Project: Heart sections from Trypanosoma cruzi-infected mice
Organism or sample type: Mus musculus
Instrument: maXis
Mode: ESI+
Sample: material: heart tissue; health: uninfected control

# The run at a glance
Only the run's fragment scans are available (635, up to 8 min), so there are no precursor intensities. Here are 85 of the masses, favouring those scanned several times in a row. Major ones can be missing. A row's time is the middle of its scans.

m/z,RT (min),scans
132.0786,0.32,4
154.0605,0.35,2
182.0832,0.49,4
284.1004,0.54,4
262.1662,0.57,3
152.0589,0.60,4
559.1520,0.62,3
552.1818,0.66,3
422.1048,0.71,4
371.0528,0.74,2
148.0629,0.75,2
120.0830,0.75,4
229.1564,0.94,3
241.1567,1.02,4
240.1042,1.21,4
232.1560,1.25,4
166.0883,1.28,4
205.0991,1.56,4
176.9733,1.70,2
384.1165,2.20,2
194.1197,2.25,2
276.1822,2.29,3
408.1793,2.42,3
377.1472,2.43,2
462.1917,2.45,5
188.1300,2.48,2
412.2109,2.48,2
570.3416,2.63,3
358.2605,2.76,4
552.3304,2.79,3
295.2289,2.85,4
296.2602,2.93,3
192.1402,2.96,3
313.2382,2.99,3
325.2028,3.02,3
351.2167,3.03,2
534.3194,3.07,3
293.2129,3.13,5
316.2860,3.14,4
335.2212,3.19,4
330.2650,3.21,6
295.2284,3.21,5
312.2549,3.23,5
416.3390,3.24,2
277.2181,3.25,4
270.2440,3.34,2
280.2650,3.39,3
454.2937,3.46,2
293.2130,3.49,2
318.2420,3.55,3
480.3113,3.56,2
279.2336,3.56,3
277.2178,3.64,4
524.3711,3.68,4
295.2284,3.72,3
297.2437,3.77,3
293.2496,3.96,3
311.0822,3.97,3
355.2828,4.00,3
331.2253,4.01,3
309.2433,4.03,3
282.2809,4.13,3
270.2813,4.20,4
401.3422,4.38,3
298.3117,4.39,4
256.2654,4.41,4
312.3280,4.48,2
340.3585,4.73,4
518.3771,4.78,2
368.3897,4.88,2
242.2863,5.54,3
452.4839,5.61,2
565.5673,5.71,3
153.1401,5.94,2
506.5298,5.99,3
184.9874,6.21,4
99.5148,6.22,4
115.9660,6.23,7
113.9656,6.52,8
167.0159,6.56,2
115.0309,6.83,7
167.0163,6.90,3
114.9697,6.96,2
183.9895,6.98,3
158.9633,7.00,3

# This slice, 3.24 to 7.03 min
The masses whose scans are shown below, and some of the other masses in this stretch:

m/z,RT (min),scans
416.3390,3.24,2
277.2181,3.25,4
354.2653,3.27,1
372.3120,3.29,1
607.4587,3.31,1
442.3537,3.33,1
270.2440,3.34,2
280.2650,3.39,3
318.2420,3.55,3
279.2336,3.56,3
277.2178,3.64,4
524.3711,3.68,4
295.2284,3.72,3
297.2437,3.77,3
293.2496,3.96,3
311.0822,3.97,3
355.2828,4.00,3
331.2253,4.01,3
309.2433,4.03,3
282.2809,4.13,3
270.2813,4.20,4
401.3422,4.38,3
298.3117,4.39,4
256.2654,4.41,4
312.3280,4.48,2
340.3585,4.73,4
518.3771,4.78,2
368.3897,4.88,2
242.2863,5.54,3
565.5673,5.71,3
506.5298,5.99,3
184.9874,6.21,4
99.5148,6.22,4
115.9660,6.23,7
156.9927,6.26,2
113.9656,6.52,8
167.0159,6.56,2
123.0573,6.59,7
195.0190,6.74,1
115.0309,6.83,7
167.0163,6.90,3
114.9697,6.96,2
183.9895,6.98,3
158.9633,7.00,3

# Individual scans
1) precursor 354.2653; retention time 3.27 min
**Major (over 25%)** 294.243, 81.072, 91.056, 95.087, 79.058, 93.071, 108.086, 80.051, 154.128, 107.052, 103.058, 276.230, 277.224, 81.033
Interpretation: Best ion formula, uncertain: C20H36NO4+. Some main peaks are unassigned, so the spectrum may be mixed.

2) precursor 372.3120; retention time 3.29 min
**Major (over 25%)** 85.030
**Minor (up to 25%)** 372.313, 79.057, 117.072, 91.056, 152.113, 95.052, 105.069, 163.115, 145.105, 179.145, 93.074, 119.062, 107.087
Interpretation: Ion formula C21H42NO4+; adduct and structure open. Some main peaks are unassigned, so the spectrum may be mixed.

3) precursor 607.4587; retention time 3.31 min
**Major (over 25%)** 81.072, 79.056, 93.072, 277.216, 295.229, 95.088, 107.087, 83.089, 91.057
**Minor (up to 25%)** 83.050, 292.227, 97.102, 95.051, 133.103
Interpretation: Small ions: 107.087 C8H11+, 97.102 C7H13+. Formula: undetermined. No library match.

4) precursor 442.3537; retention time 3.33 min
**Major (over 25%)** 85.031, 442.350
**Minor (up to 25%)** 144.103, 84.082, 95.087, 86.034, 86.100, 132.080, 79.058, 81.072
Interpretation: Best ion formula, uncertain: C25H48NO5+. Some main peaks are unassigned, so the spectrum may be mixed.

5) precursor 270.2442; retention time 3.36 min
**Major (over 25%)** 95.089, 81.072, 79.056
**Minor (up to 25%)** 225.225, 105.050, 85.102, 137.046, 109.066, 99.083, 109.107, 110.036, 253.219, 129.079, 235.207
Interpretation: Ion formula C16H32NO2+; adduct and structure open. A better scan would help confirm this. Some main peaks are unassigned, so the spectrum may be mixed.

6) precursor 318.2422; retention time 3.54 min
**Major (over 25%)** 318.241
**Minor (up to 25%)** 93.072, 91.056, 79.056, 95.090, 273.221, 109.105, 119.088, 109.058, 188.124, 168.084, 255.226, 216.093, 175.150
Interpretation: Best ion formula, uncertain: C20H32NO2+.

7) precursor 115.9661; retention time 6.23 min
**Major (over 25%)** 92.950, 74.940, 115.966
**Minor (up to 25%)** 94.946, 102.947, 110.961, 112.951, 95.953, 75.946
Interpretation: Likely inorganic or metal-containing ion. Confidence 0.80.

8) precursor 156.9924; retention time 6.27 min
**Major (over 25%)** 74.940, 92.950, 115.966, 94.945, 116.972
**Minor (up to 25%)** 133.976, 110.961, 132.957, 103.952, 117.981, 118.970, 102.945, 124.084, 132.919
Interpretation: Likely inorganic or metal-containing ion. Confidence 0.80.

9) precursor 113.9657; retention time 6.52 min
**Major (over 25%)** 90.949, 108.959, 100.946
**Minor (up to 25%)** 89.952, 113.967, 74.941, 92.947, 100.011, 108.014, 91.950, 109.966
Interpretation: Probably not a sample metabolite as such: iron adduct ion, FeC2H4NO+. Confidence 0.96.

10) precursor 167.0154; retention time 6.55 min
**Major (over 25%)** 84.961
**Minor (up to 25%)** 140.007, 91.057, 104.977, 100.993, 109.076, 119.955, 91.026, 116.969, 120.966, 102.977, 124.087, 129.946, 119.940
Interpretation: Likely inorganic or metal-containing ion. A better scan would help confirm this. Confidence 0.76.

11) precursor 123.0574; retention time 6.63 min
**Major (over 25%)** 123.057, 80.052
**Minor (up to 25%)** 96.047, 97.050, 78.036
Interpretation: Mass differences fit HCN to 96.047, HNCO to 80.052. Formula: undetermined. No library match.

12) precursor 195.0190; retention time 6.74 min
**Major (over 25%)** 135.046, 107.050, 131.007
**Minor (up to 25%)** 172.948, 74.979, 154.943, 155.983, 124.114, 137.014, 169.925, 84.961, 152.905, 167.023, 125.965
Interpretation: Mass differences fit CO to 167.023. Formula: undetermined. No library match.

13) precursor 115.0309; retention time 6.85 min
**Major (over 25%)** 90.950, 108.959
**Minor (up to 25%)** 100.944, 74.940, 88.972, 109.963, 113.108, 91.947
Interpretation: Likely inorganic or metal-containing ion. Confidence 0.80.

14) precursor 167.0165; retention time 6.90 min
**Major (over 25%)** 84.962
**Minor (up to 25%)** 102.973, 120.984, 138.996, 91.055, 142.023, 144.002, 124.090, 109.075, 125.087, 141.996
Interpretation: Likely inorganic or metal-containing ion. Confidence 0.80.

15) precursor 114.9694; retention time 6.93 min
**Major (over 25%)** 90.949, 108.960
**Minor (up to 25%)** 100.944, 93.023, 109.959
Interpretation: Likely inorganic or metal-containing ion. A better scan would help confirm this. Confidence 0.76.

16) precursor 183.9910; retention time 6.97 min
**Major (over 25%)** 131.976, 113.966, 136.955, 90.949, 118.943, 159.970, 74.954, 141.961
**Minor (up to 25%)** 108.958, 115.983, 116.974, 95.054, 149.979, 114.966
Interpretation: Likely inorganic or metal-containing ion. Confidence 0.80.

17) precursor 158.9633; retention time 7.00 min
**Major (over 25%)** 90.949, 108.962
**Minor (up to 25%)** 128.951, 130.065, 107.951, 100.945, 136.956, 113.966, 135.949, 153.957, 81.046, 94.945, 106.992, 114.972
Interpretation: Likely salt cluster ion. Confidence 0.80.

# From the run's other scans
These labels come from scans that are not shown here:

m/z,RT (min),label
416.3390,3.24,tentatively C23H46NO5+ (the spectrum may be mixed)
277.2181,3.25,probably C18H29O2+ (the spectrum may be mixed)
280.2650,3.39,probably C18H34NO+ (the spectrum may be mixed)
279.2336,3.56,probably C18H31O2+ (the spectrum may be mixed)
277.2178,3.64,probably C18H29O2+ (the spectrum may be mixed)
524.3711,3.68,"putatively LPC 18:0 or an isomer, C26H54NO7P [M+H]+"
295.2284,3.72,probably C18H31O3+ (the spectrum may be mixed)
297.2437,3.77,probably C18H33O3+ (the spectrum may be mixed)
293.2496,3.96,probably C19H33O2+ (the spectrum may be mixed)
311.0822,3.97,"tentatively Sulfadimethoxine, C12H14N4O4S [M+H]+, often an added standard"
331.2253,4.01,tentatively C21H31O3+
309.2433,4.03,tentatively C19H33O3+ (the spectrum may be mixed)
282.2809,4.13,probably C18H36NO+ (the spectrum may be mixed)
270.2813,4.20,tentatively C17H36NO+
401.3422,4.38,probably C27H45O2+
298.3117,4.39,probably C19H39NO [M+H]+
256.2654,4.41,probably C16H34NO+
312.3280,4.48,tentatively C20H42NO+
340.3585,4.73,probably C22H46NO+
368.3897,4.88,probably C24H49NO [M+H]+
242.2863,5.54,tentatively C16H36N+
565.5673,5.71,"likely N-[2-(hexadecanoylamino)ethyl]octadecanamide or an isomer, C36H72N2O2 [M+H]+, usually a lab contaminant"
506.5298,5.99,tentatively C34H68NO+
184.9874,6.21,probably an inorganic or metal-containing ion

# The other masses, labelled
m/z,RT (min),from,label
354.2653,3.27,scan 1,tentatively C20H36NO4+ (the spectrum may be mixed)
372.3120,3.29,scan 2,probably C21H42NO4+ (the spectrum may be mixed)
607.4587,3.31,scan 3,unlabelled
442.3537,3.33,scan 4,tentatively C25H48NO5+ (the spectrum may be mixed)
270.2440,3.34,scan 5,probably C16H32NO2+ (the spectrum may be mixed)
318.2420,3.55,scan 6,tentatively C20H32NO2+
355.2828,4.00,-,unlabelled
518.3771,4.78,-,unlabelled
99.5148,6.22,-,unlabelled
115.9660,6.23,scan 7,probably an inorganic or metal-containing ion
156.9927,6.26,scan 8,probably an inorganic or metal-containing ion
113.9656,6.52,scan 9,probably an iron adduct ion
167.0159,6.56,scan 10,probably an inorganic or metal-containing ion
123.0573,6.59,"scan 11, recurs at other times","unlabelled (perhaps background, or a peak's tail)"
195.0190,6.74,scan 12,unlabelled
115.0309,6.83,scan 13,probably an inorganic or metal-containing ion
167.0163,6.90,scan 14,probably an inorganic or metal-containing ion
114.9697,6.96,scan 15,probably an inorganic or metal-containing ion
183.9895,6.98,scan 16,probably an inorganic or metal-containing ion
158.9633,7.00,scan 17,probably a salt cluster ion